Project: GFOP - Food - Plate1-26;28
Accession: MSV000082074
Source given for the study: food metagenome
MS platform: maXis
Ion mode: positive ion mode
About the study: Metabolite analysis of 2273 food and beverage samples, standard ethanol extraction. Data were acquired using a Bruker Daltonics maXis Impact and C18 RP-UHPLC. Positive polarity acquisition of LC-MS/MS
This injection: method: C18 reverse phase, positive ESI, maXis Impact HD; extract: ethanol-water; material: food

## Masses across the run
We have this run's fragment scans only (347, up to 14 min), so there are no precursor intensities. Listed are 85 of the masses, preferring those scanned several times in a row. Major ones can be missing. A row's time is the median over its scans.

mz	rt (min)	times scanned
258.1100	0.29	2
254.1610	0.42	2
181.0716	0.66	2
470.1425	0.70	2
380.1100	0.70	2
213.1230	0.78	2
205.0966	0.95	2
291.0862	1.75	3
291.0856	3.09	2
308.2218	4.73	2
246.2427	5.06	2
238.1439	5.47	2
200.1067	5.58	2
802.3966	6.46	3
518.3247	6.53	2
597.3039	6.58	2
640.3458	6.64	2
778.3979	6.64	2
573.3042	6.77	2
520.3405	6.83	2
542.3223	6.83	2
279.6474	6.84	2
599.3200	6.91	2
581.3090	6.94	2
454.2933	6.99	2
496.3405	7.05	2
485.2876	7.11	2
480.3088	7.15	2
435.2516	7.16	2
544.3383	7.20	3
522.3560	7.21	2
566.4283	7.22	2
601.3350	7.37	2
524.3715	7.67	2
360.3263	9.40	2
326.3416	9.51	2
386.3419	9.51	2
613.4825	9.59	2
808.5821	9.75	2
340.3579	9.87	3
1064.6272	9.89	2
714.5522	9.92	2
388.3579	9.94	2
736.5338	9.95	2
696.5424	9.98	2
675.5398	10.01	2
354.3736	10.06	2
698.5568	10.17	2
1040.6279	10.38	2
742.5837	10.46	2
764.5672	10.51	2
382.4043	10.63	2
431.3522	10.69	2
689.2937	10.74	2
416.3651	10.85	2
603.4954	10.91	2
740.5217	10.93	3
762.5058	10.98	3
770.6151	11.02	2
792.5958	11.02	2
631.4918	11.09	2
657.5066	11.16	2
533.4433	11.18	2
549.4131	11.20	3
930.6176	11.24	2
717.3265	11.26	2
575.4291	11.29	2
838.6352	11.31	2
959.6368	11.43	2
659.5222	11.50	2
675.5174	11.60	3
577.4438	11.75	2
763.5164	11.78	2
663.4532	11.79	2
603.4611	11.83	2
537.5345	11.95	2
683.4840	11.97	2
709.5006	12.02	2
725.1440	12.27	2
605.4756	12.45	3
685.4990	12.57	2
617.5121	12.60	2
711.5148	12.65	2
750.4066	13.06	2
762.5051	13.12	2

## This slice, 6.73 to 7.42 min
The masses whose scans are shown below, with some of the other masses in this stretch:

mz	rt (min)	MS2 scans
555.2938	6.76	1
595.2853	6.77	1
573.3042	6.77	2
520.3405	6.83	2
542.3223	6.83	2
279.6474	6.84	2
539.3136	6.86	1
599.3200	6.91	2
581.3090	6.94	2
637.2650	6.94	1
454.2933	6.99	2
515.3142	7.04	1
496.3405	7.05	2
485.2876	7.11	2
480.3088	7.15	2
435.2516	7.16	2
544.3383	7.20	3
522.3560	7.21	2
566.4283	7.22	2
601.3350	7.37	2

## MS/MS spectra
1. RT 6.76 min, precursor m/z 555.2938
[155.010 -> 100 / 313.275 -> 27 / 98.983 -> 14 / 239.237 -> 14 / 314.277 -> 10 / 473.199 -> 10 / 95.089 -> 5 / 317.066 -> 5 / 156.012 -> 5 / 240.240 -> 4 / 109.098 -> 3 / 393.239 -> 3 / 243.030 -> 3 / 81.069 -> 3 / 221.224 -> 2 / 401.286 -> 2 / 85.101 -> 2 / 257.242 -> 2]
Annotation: Probably LPI 16:0, C25H49O12P, as [M+H-H2O]+.
Assigned peaks:
- m/z 98.983 H4O4P+
- m/z 155.010 C3H8O5P+
- m/z 239.237 C16H31O+

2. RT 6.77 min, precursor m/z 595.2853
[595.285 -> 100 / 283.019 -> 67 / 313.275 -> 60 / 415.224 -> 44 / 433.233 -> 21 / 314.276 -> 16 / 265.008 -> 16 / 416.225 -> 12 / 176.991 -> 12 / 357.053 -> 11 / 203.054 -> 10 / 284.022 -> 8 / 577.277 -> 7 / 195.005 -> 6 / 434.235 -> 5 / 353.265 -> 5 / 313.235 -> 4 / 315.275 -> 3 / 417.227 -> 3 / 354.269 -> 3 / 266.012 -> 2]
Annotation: Probably LPI 16:0, C25H49O12P, as [M+Na]+.

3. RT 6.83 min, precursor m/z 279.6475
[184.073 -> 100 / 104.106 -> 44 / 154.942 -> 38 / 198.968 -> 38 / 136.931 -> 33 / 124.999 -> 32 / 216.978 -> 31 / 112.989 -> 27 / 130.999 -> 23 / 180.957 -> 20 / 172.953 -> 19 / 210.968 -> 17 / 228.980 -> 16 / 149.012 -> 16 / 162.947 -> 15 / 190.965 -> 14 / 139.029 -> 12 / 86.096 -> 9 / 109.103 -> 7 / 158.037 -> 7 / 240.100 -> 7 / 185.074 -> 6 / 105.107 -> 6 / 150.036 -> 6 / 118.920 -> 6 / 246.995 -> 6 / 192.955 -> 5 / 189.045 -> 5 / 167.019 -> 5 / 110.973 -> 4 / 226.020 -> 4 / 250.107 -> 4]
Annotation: Unassigned.

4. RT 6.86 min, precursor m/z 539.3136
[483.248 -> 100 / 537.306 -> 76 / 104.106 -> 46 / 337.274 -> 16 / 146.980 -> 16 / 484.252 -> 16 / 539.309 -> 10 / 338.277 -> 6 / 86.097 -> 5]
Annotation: Tentative composition C29H48O7P+. Another ion of the same compound would help confirm this. Some main peaks are unassigned, so the spectrum may be mixed.

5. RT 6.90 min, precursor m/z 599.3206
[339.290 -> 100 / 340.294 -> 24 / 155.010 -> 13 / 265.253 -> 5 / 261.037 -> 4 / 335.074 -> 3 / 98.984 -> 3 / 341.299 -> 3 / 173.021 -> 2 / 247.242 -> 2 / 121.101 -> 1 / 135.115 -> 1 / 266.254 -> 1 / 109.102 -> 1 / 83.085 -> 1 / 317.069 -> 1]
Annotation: Likely formula C27H51O12P ([M+H]+, ion C27H52O12P+). Class: Glycerophospholipids.
Assigned peaks:
- m/z 155.010 C3H8O5P+
- m/z 339.290 C21H39O3+

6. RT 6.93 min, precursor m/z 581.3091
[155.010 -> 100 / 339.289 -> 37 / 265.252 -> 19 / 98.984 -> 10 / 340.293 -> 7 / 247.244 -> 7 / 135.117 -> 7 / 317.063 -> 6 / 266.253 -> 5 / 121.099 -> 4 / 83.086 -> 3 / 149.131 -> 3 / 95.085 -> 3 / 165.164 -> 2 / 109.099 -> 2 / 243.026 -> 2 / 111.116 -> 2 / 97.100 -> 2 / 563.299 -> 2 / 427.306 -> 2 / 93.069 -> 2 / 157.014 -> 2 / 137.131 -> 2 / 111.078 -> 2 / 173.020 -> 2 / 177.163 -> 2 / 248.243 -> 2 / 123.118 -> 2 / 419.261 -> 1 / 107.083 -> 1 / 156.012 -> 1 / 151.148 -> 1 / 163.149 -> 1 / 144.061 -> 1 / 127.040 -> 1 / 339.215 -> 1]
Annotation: Appears at about the same time as scan 5, and together they fit one molecule, C27H51O12P, as [M+H]+ there and [M+H-H2O]+ here. Tentatively the lipid LPI 18:1 (C27H51O12P, [M+H-H2O]+).
Assigned peaks:
- m/z 98.984 H4O4P+
- m/z 135.117 C10H15+
- m/z 155.010 C3H8O5P+
- m/z 265.252 C18H33O+
- m/z 339.289 C21H39O3+

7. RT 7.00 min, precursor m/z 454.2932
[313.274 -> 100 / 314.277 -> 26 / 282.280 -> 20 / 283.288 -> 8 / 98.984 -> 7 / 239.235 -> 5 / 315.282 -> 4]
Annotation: Lipid: LPE 16:0 (C21H44NO7P, [M+H]+).
Assigned peaks:
- m/z 98.984 H4O4P+
- m/z 239.235 C16H31O+
- m/z 313.274 C19H37O3+ (C2H8NO4P lost)

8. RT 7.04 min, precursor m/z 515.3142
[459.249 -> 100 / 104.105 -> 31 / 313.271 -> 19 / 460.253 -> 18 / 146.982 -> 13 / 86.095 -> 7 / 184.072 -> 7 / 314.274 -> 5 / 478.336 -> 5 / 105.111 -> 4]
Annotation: Tentative composition C32H44NaO4+. Another ion of the same compound would help confirm this.
Assigned peaks:
- m/z 459.249 C28H36NaO4+ (C4H8 lost)

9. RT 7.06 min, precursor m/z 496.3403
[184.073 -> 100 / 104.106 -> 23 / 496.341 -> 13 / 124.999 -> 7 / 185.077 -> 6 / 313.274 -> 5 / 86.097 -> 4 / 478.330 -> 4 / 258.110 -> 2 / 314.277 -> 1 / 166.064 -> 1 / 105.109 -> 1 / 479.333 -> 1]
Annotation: LPC 16:0, C24H50NO7P, [M+H]+; lysophosphatidylcholine by its class-specific fragments.
Assigned peaks:
- m/z 86.097 C5H12N+
- m/z 104.106 C5H14NO+
- m/z 124.999 C2H6O4P+
- m/z 184.073 C5H15NO4P+
- m/z 313.274 C19H37O3+ (C5H14NO4P lost)
- m/z 496.341 C24H51NO7P+ (precursor)

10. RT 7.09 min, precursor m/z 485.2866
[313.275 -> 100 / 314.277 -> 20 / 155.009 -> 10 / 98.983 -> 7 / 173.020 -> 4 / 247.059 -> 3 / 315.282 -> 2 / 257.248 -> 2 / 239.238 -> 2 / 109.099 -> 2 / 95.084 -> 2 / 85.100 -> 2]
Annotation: Tentative composition C22H46O9P+. Another ion of the same compound would help confirm this.

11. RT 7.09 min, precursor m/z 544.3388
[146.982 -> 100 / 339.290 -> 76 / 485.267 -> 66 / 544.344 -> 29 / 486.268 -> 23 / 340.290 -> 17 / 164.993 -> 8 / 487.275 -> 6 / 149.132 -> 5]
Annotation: Likely formula C26H52NO7P ([M+Na]+, ion C26H52NNaO7P+). Class: Glycerophospholipids.
Assigned peaks:
- m/z 146.982 C2H5NaO4P+
- m/z 149.132 C11H17+

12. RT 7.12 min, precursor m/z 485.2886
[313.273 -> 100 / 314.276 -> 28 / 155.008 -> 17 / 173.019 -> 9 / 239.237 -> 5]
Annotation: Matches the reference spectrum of LPG 16:0: C22H45O9P, ion [M+H]+. Compound class: lysophosphatidylglycerol.
Assigned peaks:
- m/z 239.237 C16H31O+
- m/z 313.273 C19H37O3+ (C3H9O6P lost)

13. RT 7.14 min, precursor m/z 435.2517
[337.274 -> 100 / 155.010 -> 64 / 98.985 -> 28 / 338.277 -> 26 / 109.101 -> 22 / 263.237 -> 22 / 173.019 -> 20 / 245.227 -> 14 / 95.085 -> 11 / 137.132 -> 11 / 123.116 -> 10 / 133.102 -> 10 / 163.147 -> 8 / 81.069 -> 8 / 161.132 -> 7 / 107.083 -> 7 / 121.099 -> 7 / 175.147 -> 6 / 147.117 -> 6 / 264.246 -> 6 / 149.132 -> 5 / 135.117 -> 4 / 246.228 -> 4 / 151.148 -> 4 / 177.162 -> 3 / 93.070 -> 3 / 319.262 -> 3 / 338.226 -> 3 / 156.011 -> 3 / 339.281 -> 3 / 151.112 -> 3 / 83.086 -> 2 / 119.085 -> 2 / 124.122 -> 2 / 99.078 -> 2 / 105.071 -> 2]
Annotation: Tentatively the lipid LPA 18:2 (C21H39O7P, [M+H]+).
Assigned peaks:
- m/z 81.069 C6H9+
- m/z 95.085 C7H11+
- m/z 98.985 H4O4P+
- m/z 109.101 C8H13+
- m/z 123.116 C9H15+
- m/z 135.117 C10H15+
- m/z 137.132 C10H17+
- m/z 149.132 C11H17+
- m/z 155.010 C3H8O5P+
- m/z 161.132 C12H17+
- m/z 163.147 C12H19+
- m/z 175.147 C13H19+
- m/z 263.237 C18H31O+ (C3H9O6P lost)
- m/z 337.274 C21H37O3+ (H3PO4 lost)

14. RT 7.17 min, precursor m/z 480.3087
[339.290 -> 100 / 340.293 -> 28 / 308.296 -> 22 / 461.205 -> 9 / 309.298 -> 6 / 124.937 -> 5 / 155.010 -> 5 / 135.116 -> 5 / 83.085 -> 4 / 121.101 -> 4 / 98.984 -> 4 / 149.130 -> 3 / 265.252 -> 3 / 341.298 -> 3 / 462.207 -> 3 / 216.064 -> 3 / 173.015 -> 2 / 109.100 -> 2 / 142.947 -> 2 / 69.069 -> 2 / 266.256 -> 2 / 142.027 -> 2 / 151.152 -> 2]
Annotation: Lipid: LPE 18:1 (C23H46NO7P, [M+H]+). Double-bond position and branching are not determined.
Assigned peaks:
- m/z 83.085 C6H11+
- m/z 135.116 C10H15+
- m/z 155.010 C3H8O5P+
- m/z 339.290 C21H39O3+ (C2H8NO4P lost)

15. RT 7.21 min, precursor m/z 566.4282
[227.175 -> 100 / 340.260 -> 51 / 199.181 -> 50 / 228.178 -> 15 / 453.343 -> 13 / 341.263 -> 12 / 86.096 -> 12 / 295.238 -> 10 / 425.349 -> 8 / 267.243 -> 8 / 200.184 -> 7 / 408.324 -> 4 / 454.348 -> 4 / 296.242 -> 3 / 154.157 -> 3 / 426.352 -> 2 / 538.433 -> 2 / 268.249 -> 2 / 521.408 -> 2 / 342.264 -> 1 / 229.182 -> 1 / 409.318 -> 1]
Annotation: Likely formula C30H55N5O5 ([M+H]+, ion C30H56N5O5+). Class: Carboxylic acids and derivatives.
Assigned peaks:
- m/z 86.096 C5H12N+
- m/z 199.181 C11H23N2O+
- m/z 227.175 C12H23N2O2+
- m/z 267.243 C16H31N2O+
- m/z 295.238 C17H31N2O2+
- m/z 408.324 C28H42NO+
Candidates for C30H55N5O5 [M+H]+, with the chance of each:
- CC(C)CC1NC(=O)C(CC(C)C)NC(=O)C(CC(C)C)NC(=O)C(CC(C)C)NC(=O)C(CC(C)C)NC1=O (0.19)
- Viscumamide, CCC(C)C1NC(=O)C(CC(C)C)NC(=O)C(C(C)CC)NC(=O)C(CC(C)C)NC(=O)C(CC(C)C)NC1=O (0.13)
- Clavatustide C, CCC(C)C1NC(=O)C(CC(C)C)NC(=O)C(CC(C)C)NC(=O)C(CC(C)C)NC(=O)C(C(C)CC)NC1=O (0.07)
- Cyclo-(L-Ile-Leu-Leu-Leu-Leu), CCC(C)C1NC(=O)C(CC(C)C)NC(=O)C(CC(C)C)NC(=O)C(CC(C)C)NC(=O)C(CC(C)C)NC1=O (0.07)
- something else (0.54)

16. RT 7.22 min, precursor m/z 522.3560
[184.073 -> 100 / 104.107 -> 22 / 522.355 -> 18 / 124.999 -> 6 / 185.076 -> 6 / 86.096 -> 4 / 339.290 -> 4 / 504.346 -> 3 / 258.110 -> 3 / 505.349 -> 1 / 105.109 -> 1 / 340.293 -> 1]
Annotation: Appears at about the same time as scan 11, and the two masses fit one molecule, C26H52NO7P, as [M+Na]+ there and [M+H]+ here. Lipid: LPC 18:1 (C26H52NO7P, [M+H]+).
Assigned peaks:
- m/z 86.096 C5H12N+
- m/z 104.107 C5H14NO+
- m/z 124.999 C2H6O4P+
- m/z 184.073 C5H15NO4P+
- m/z 522.355 C26H53NO7P+ (precursor)

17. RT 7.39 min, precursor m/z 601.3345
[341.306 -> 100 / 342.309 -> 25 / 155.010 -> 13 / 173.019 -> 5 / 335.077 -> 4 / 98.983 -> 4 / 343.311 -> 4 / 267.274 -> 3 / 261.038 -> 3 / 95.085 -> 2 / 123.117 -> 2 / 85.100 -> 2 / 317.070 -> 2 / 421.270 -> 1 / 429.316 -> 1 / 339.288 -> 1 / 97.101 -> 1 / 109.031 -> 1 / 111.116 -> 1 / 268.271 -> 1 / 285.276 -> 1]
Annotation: Probably LPI 18:0, C27H53O12P, as [M+H]+.
Assigned peaks:
- m/z 98.983 H4O4P+
- m/z 155.010 C3H8O5P+
- m/z 341.306 C21H41O3+

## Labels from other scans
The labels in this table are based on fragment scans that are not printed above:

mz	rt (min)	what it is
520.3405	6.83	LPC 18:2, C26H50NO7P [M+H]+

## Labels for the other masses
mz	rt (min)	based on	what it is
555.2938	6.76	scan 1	likely LPI 16:0, C25H49O12P [M+H-H2O]+
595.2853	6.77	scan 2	likely LPI 16:0, C25H49O12P [M+Na]+
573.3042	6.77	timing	probably [M+H]+ of the molecule that gives 595.2853 (likely LPI 16:0)
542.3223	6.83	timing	probably [M+Na]+ of the molecule that gives 520.3405 (LPC 18:2)
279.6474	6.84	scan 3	unassigned
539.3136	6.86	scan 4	tentatively C29H48O7P+ (the spectrum may be mixed)
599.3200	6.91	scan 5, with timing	probably [M+H]+ of the molecule that gives 581.3090 (tentatively LPI 18:1)
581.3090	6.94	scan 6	tentatively LPI 18:1, C27H51O12P [M+H-H2O]+
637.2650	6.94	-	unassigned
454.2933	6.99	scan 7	LPE 16:0, C21H44NO7P [M+H]+
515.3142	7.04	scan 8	tentatively C32H44NaO4+
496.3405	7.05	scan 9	LPC 16:0, C24H50NO7P [M+H]+
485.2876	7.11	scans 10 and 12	putatively LPG 16:0, C22H45O9P [M+H]+
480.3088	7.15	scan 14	LPE 18:1, C23H46NO7P [M+H]+
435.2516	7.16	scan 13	tentatively LPA 18:2, C21H39O7P [M+H]+
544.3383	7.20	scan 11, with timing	probably [M+Na]+ of the molecule that gives 522.3560 (LPC 18:1)
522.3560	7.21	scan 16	LPC 18:1, C26H52NO7P [M+H]+
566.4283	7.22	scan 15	probably C30H55N5O5 [M+H]+
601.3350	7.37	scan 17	likely LPI 18:0, C27H53O12P [M+H]+

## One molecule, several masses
- At 6.77 min, 2 masses probably come from one molecule, likely LPI 16:0 (C25H49O12P): 595.2853 [M+Na]+ and 573.3042 [M+H]+.
- At 6.83 min, 2 masses probably come from one molecule, LPC 18:2 (C26H50NO7P): 520.3405 [M+H]+ and 542.3223 [M+Na]+.
- At 6.94 min, 2 masses probably come from one molecule, tentatively LPI 18:1 (C27H51O12P): 581.3090 [M+H-H2O]+ and 599.3200 [M+H]+.
- At 7.21 min, 2 masses probably come from one molecule, LPC 18:1 (C26H52NO7P): 522.3560 [M+H]+ and 544.3383 [M+Na]+.